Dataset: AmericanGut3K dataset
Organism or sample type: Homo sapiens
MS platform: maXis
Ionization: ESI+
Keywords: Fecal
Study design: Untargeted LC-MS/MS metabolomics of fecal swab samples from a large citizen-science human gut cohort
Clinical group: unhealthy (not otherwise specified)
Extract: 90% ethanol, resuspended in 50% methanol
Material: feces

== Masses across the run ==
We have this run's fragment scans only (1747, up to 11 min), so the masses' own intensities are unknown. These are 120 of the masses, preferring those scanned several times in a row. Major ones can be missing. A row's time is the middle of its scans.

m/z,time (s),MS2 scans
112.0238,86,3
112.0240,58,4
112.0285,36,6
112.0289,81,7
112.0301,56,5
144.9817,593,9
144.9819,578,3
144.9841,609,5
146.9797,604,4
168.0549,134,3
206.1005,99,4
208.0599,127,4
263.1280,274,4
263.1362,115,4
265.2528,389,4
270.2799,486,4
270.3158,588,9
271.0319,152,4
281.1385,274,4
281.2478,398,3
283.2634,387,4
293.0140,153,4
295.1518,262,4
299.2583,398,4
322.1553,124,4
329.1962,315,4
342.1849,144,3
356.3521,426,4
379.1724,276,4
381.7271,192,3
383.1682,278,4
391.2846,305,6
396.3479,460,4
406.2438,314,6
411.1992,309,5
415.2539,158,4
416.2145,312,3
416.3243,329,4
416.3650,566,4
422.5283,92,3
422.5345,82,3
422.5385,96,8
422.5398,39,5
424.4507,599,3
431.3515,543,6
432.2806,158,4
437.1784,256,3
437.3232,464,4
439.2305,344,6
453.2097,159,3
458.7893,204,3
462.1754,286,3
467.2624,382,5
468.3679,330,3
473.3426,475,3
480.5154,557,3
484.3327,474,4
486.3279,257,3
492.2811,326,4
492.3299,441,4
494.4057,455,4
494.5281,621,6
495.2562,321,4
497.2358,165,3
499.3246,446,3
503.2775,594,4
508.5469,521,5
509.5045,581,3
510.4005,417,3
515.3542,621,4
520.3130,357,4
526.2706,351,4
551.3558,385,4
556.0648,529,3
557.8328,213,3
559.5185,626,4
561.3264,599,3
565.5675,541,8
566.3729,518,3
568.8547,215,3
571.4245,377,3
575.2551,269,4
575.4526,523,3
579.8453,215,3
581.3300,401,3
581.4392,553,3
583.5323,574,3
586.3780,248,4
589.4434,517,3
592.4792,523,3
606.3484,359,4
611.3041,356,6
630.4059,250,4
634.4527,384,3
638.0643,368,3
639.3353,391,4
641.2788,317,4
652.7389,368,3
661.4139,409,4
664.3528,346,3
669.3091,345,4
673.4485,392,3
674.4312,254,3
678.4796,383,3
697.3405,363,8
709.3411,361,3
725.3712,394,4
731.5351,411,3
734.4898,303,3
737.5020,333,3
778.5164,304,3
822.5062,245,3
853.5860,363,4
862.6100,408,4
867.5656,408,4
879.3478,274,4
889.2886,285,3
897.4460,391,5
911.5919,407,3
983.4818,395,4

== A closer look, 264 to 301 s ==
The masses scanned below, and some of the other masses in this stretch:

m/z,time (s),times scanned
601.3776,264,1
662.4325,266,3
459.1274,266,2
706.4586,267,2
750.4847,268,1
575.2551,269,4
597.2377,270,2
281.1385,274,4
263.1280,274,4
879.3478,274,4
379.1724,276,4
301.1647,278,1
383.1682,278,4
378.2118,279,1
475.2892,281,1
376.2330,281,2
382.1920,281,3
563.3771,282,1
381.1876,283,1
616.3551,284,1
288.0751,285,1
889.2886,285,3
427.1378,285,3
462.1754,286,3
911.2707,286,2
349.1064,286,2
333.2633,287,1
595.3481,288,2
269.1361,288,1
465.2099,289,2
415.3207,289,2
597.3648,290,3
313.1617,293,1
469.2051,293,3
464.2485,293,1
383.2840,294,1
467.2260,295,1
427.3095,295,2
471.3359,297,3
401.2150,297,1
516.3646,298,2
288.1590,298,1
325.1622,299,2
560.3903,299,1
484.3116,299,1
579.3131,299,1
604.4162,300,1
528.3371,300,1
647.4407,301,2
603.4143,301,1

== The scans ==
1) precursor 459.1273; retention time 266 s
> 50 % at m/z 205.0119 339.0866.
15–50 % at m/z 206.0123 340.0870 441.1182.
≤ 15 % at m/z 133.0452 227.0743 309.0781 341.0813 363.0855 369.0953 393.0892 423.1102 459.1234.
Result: Tentative composition C23H23O10+.
Peak assignments: 227.0743 C7H15O8+; 339.0866 C19H15O6+; 341.0813 C22H13O4+; 363.0855 C21H15O6+; 369.0953 C20H17O7+ (loss of C3H6O3); 441.1182 C23H21O9+ (loss of H2O); 459.1234 C23H23O10+ precursor

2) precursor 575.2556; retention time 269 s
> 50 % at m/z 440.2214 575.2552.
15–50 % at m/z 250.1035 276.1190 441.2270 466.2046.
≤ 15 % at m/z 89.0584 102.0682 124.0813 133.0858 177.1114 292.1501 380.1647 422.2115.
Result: [M+H]+ of C33H35FN2O6: para-Hydroxyatorvastatin, CC(C)c1c(C(=O)Nc2ccc(O)cc2)c(-c2ccccc2)c(-c2ccc(F)cc2)n1CCC(O)CC(O)CC(=O)O, or an isomer much like it. Likely class: Pyrroles.
Peak assignments: 250.1035 C17H13FN+; 276.1190 C19H15FN+; 292.1501 C20H19FN+; 466.2046 C30H27FN2O2+•; 575.2552 C33H36FN2O6+ precursor
Structure candidates for C33H35FN2O6 [M+H]+, most likely first: para-Hydroxyatorvastatin, CC(C)c1c(C(=O)Nc2ccc(O)cc2)c(-c2ccccc2)c(-c2ccc(F)cc2)n1CCC(O)CC(O)CC(=O)O: 0.47; ortho-Hydroxyatorvastatin, CC(C)c1c(C(=O)Nc2ccccc2O)c(-c2ccccc2)c(-c2ccc(F)cc2)n1CCC(O)CC(O)CC(=O)O: 0.12; none of these: 0.41

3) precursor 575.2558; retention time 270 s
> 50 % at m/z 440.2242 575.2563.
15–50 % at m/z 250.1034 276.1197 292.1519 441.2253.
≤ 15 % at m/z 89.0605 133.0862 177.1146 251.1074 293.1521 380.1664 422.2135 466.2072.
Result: [M+H]+ of C33H35FN2O6: para-Hydroxyatorvastatin, CC(C)c1c(C(=O)Nc2ccc(O)cc2)c(-c2ccccc2)c(-c2ccc(F)cc2)n1CCC(O)CC(O)CC(=O)O, or an isomer much like it. Likely class: Pyrroles.
Peak assignments: 250.1034 C17H13FN+; 292.1519 C16H22NO4+; 293.1521 C20H21O2+; 380.1664 C23H23FNO3+; 422.2135 C26H29FNO3+; 575.2563 C33H36FN2O6+ precursor
Structure candidates for C33H35FN2O6 [M+H]+, most likely first: para-Hydroxyatorvastatin, CC(C)c1c(C(=O)Nc2ccc(O)cc2)c(-c2ccccc2)c(-c2ccc(F)cc2)n1CCC(O)CC(O)CC(=O)O: 0.48; ortho-Hydroxyatorvastatin, CC(C)c1c(C(=O)Nc2ccccc2O)c(-c2ccccc2)c(-c2ccc(F)cc2)n1CCC(O)CC(O)CC(=O)O: 0.12; none of these: 0.40

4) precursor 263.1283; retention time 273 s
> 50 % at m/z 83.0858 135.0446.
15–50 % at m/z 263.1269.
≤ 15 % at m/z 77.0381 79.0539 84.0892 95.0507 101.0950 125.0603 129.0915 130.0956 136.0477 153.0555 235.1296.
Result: Composition C15H19O4+; not identified further.
Peak assignments: 83.0858 C6H11+; 129.0915 C7H13O2+; 135.0446 C8H7O2+; 263.1269 C15H19O4+ precursor

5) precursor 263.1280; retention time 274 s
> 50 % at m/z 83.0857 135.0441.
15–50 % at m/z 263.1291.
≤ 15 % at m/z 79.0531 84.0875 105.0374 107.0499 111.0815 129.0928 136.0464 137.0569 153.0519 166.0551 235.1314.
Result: Composition C15H19O4+; not identified further.
Peak assignments: 83.0857 C6H11+; 135.0441 C8H7O2+; 263.1291 C15H19O4+ precursor

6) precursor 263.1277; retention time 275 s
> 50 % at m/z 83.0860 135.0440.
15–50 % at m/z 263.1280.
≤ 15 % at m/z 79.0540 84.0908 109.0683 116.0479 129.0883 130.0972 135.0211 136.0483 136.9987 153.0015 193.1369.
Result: Composition C15H19O4+; not identified further. This ion alone may not settle the call.
Peak assignments: 83.0860 C6H11+; 135.0440 C8H7O2+; 263.1280 C15H19O4+ precursor

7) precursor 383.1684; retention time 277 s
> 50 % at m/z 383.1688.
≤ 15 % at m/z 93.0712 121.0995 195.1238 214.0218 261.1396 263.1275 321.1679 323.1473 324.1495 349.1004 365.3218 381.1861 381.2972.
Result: Tentative composition C17H28NaO8+. A better scan would help confirm this.

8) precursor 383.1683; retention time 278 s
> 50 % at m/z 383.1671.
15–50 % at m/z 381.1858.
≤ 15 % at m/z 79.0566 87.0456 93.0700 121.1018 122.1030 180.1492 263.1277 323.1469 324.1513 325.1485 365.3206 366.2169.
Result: Tentative composition C17H28NaO8+. A better scan would help confirm this.
Peak assignments: 93.0700 C7H9+; 121.1018 C9H13+; 263.1277 C15H19O4+; 323.1469 C15H24NaO6+ (loss of C2H4O2); 383.1671 C17H28NaO8+ precursor

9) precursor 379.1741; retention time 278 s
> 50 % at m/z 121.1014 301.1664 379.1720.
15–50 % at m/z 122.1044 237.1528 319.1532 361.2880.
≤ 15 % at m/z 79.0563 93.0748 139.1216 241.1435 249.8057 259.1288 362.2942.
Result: Tentative composition C20H27O7+.
Peak assignments: 121.1014 C9H13+; 241.1435 C13H21O4+; 319.1532 C18H23O5+ (loss of C2H4O2); 379.1720 C20H27O7+ precursor

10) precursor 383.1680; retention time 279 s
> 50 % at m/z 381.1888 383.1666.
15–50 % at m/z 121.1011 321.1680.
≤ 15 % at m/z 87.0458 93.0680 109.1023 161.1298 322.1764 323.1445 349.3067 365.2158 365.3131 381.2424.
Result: Likely formula C17H28O8 ([M+Na]+, ion C17H28NaO8+).

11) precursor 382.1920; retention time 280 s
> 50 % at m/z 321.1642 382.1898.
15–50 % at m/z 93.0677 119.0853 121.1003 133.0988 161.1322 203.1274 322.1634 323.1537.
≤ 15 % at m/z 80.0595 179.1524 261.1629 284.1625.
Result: Tentative composition C22H25FN3O2+. A better scan would help confirm this.

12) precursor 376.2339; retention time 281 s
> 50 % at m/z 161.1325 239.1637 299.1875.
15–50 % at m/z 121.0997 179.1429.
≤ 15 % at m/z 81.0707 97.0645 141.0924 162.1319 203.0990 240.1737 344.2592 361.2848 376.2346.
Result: Composition C18H34NO7+; not identified further. A better scan would help confirm this.

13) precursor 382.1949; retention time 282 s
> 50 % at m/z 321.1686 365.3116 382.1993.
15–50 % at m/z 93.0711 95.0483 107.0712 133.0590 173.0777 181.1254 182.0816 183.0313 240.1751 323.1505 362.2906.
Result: Tentative composition C22H25FN3O2+. A better scan would help confirm this.

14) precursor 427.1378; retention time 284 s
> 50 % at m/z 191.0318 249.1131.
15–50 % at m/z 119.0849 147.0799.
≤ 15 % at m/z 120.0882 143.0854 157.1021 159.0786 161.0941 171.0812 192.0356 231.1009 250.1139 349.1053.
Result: [M+H]+ of C24H23FO4S; a weak lead is Cc1ccc(C2OC(CO)CC(=O)C2O)cc1Cc1ccc(-c2ccc(F)cc2)s1 or something close to it.
Peak assignments: 119.0849 C9H11+; 147.0799 C10H11O+; 157.1021 C9H14FO+; 171.0812 C9H12FO2+; 191.0318 C11H8FS+; 249.1131 C14H17O4+; 349.1053 C22H18FOS+ (loss of C2H6O3)

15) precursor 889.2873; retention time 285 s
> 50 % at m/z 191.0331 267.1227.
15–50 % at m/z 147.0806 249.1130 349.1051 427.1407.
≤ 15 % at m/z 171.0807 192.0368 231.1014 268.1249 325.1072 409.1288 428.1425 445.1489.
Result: Likely Canagliflozin, Cc1ccc(C2OC(CO)C(O)C(O)C2O)cc1Cc1ccc(-c2ccc(F)cc2)s1 (C24H25FO5S, [2M+H]+). This ion alone may not settle the call.

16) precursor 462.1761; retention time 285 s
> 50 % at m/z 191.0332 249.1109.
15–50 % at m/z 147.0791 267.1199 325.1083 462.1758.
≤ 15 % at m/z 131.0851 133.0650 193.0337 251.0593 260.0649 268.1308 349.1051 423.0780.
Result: Elutes with scan 15, and the two masses fit one molecule, C24H25FO5S, as [2M+H]+ there and [M+NH4]+ here. Likely Canagliflozin, Cc1ccc(C2OC(CO)C(O)C(O)C2O)cc1Cc1ccc(-c2ccc(F)cc2)s1 (C24H25FO5S, [M+NH4]+).
Peak assignments: 131.0851 C10H11+; 193.0337 C7H10FO3S+; 260.0649 C15H13FOS+•; 349.1051 C22H18FOS+; 462.1758 C24H29FNO5S+ precursor
Structure candidates for C24H25FO5S [M+NH4]+, most likely first: Canagliflozin, Cc1ccc(C2OC(CO)C(O)C(O)C2O)cc1Cc1ccc(-c2ccc(F)cc2)s1: 0.78; Cc1ccc(C2OC(CO)C(O)C(O)C2O)cc1Cc1ccc(-c2ccccc2F)s1: 0.07; Cc1ccc(C2OC(CO)C(O)C(O)C2O)cc1Cc1ccc(-c2cccc(F)c2)s1: 0.05; Cc1ccc(C2OC(C(O)CO)C(O)C2O)cc1Cc1ccc(-c2ccc(F)cc2)s1: 0.04; none of these: 0.06

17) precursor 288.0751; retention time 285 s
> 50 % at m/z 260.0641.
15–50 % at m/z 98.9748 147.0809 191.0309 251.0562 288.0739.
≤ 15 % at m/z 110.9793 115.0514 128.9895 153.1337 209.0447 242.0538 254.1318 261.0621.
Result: Unknown.

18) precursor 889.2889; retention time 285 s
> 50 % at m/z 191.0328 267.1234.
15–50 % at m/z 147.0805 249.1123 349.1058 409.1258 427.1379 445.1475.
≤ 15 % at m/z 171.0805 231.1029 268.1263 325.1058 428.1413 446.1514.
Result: Composition C48H51F2O10S2+; not identified further. This ion alone may not settle the call.

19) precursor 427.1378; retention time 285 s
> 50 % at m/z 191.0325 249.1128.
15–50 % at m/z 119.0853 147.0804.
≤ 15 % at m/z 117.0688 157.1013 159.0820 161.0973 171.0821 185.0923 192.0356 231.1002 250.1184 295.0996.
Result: Elutes with scan 15, and together they fit one molecule, C24H25FO5S, as [2M+H]+ there and [M+H-H2O]+ here. That would make the ion C24H24FO4S+.
Peak assignments: 117.0688 C9H9+; 119.0853 C9H11+; 159.0820 C8H12FO2+; 161.0973 C8H14FO2+; 171.0821 C9H12FO2+; 231.1002 C14H15O3+; 249.1128 C14H17O4+; 295.0996 C15H19O4S+

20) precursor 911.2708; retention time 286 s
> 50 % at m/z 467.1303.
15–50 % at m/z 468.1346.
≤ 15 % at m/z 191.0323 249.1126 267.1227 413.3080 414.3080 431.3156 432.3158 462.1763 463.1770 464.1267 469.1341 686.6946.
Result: Comes out with scan 15, and together they fit one molecule, C24H25FO5S, as [2M+H]+ there and [2M+Na]+ here. Likely Canagliflozin, Cc1ccc(C2OC(CO)C(O)C(O)C2O)cc1Cc1ccc(-c2ccc(F)cc2)s1 (C24H25FO5S, [2M+Na]+). This ion alone may not settle the call.

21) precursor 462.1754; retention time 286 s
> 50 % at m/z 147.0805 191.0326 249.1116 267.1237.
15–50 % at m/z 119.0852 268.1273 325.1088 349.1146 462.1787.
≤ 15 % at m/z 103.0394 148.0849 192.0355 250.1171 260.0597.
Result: Elutes with scan 15, and together they fit one molecule, C24H25FO5S, as [2M+H]+ there and [M+NH4]+ here. That would make the ion C24H29FNO5S+.
Peak assignments: 103.0394 C4H7O3+; 119.0852 C9H11+; 260.0597 C10H14NO5S+; 267.1237 C14H19O5+; 325.1088 C16H21O5S+; 462.1787 C24H29FNO5S+ precursor

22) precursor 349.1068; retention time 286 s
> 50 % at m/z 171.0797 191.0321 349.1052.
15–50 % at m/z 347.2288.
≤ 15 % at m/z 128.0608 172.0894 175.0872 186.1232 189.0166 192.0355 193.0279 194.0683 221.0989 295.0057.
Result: Tentative composition C21H17O5+.

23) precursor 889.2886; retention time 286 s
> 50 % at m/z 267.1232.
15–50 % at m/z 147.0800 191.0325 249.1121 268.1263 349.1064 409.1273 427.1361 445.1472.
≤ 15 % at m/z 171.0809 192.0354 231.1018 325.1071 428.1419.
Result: Composition C48H51F2O10S2+; not identified further. This ion alone may not settle the call.
Peak assignments: 147.0800 C10H11O+

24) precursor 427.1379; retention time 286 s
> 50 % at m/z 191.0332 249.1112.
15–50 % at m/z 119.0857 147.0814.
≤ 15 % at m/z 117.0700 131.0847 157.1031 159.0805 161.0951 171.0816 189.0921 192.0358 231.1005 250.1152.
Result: Comes out with scan 15, and the two masses fit one molecule, C24H25FO5S, as [2M+H]+ there and [M+H-H2O]+ here. That would make the ion C24H24FO4S+.
Peak assignments: 131.0847 C10H11+; 147.0814 C7H12FO2+; 161.0951 C11H13O+; 171.0816 C9H12FO2+; 189.0921 C9H14FO3+; 231.1005 C14H15O3+

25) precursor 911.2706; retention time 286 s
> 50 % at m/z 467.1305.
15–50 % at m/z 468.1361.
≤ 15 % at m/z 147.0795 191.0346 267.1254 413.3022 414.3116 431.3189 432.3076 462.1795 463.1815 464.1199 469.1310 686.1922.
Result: Appears at about the same time as scan 15, and the two masses fit one molecule, C24H25FO5S, as [2M+H]+ there and [2M+Na]+ here. Likely Canagliflozin, Cc1ccc(C2OC(CO)C(O)C(O)C2O)cc1Cc1ccc(-c2ccc(F)cc2)s1 (C24H25FO5S, [2M+Na]+). This ion alone may not settle the call.

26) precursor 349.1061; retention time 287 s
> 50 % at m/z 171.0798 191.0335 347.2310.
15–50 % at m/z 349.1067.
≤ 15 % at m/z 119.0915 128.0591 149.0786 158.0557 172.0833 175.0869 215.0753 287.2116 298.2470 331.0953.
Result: Tentative composition C21H17O5+.
Peak assignments: 171.0798 C12H11O+; 191.0335 C10H7O4+; 331.0953 C21H15O4+ (loss of H2O); 349.1067 C21H17O5+ precursor
Structure candidates for C21H16O5 [M+H]+, most likely first: COc1ccc(C2CC(=O)Oc3cc4c(cc32)OCO4)c2ccccc12: 0.10; none of these: 0.90

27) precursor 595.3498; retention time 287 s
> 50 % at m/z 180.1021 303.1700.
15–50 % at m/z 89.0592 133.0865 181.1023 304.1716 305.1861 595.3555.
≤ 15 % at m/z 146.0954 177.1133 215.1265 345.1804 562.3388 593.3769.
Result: Tentative composition C33H47N4O6+. Likely class: Tetrapyrroles and derivatives.
Peak assignments: 146.0954 C10H12N+; 180.1021 C10H14NO2+; 215.1265 C11H19O4+; 303.1700 C17H23N2O3+; 305.1861 C17H25N2O3+; 345.1804 C19H25N2O4+

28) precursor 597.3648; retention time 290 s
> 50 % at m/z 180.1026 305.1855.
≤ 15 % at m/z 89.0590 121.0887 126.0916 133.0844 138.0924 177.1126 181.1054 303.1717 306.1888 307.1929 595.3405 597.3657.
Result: Likely Stercobilinogen, CCC1C(=O)NC(Cc2[nH]c(Cc3[nH]c(CC4NC(=O)C(C)C4CC)c(C)c3CCC(=O)O)c(CCC(=O)O)c2C)C1C (C33H48N4O6, [M+H]+).
Peak assignments: 180.1026 C10H14NO2+; 305.1855 C17H25N2O3+; 597.3657 C33H49N4O6+ precursor
Structure candidates for C33H48N4O6 [M+H]+, most likely first: Stercobilinogen, CCC1C(=O)NC(Cc2[nH]c(Cc3[nH]c(CC4NC(=O)C(C)C4CC)c(C)c3CCC(=O)O)c(CCC(=O)O)c2C)C1C: 0.72; none of these: 0.28

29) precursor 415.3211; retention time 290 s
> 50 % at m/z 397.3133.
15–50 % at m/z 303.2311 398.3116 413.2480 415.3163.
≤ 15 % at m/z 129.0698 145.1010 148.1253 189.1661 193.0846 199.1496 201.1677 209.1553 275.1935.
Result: Tentative composition C27H43O3+. A better scan would help confirm this.

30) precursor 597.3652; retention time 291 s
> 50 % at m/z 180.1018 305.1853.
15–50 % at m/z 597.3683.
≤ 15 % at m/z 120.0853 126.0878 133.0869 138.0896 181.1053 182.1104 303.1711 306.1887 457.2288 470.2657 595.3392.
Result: Likely Stercobilinogen, CCC1C(=O)NC(Cc2[nH]c(Cc3[nH]c(CC4NC(=O)C(C)C4CC)c(C)c3CCC(=O)O)c(CCC(=O)O)c2C)C1C (C33H48N4O6, [M+H]+). Likely class: Tetrapyrroles and derivatives.
Peak assignments: 180.1018 C10H14NO2+; 303.1711 C17H23N2O3+; 305.1853 C17H25N2O3+; 597.3683 C33H49N4O6+ precursor
Structure candidates for C33H48N4O6 [M+H]+, most likely first: Stercobilinogen, CCC1C(=O)NC(Cc2[nH]c(Cc3[nH]c(CC4NC(=O)C(C)C4CC)c(C)c3CCC(=O)O)c(CCC(=O)O)c2C)C1C: 0.72; none of these: 0.28

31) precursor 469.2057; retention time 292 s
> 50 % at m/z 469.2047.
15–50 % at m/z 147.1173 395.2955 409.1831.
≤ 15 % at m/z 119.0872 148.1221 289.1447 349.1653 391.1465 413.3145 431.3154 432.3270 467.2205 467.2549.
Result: Tentative composition C21H34NaO10+. A better scan would help confirm this.

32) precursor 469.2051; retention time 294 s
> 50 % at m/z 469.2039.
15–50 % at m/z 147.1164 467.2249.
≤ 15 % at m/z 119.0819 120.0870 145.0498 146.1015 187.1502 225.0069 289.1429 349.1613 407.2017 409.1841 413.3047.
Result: Tentative composition C21H34NaO10+. A better scan would help confirm this.
Peak assignments: 145.0498 C6H9O4+; 147.1164 C11H15+; 349.1613 C17H26NaO6+; 407.2017 C20H32NaO7+ (loss of CH2O3); 469.2039 C21H34NaO10+ precursor

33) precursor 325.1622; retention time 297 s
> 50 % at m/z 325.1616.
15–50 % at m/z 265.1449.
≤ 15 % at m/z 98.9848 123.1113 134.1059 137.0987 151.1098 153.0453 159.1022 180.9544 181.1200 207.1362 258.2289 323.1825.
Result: Tentative composition C15H26NaO6+.

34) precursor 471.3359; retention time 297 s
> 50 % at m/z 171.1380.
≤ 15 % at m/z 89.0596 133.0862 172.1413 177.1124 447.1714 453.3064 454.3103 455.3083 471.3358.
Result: Low-mass fragments fit 171.1380 C10H19O2+. Formula candidates: C24H47N4O3S+ 0.27.

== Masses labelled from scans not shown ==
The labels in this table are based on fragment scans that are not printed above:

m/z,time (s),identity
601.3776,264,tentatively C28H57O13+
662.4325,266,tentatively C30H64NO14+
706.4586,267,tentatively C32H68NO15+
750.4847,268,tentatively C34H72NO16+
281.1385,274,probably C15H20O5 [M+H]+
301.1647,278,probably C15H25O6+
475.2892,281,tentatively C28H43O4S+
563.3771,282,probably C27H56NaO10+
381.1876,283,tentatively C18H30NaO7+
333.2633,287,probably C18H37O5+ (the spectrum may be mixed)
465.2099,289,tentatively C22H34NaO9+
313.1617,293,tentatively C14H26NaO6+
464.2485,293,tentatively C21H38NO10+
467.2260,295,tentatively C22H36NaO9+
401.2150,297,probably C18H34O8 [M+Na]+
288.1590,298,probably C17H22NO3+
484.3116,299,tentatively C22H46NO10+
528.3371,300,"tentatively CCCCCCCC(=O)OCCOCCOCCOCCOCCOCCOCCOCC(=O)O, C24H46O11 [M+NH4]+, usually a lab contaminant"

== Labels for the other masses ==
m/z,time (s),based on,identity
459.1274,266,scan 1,tentatively C23H23O10+
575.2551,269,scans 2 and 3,"para-Hydroxyatorvastatin or an isomer, C33H35FN2O6 [M+H]+"
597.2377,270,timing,probably [M+Na]+ of the molecule that gives 575.2551 (para-Hydroxyatorvastatin or an isomer)
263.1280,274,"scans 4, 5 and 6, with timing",probably [M+H-H2O]+ of the molecule that gives 281.1385 (C15H20O5)
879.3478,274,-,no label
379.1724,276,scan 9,tentatively C20H27O7+
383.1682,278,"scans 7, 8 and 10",probably C17H28O8 [M+Na]+
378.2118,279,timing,probably [M+NH4]+ of the molecule that gives 383.1682 (C17H28O8)
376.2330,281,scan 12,probably C18H34NO7+
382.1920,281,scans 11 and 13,tentatively C22H25FN3O2+
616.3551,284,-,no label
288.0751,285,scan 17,no label
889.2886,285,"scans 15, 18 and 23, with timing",probably [2M+H]+ of the molecule that gives 462.1754 (likely Canagliflozin)
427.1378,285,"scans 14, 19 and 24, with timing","tentatively Cc1ccc(C2OC(CO)CC(=O)C2O)cc1Cc1ccc(-c2ccc(F)cc2)s1 or an isomer, C24H23FO4S [M+H]+, though it may just be [M+H-H2O]+ of the molecule that gives 462.1754 (likely Canagliflozin)"
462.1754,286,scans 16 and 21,"likely Canagliflozin, C24H25FO5S [M+NH4]+"
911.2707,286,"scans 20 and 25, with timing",probably [2M+Na]+ of the molecule that gives 462.1754 (likely Canagliflozin)
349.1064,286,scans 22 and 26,tentatively C21H17O5+
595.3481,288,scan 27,tentatively C33H47N4O6+
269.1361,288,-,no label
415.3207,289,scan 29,tentatively C27H43O3+
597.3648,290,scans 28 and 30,"likely Stercobilinogen, C33H48N4O6 [M+H]+"
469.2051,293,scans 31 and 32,tentatively C21H34NaO10+
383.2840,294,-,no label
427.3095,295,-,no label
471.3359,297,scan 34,no label
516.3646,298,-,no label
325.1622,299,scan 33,tentatively C15H26NaO6+
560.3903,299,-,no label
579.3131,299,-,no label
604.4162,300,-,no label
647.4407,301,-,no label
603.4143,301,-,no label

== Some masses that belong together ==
- At 269 s, 2 masses probably come from one molecule, para-Hydroxyatorvastatin or an isomer (C33H35FN2O6): 575.2551 [M+H]+ and 597.2377 [M+Na]+.
- At 274 s, 2 masses probably come from one molecule, C15H20O5: 281.1385 [M+H]+ and 263.1280 [M+H-H2O]+.
- At 278 s, 2 masses probably come from one molecule, C17H28O8: 383.1682 [M+Na]+ and 378.2118 [M+NH4]+.
- At 286 s, 3 masses probably come from one molecule, likely Canagliflozin (C24H25FO5S): 462.1754 [M+NH4]+, 889.2886 [2M+H]+ and 911.2707 [2M+Na]+.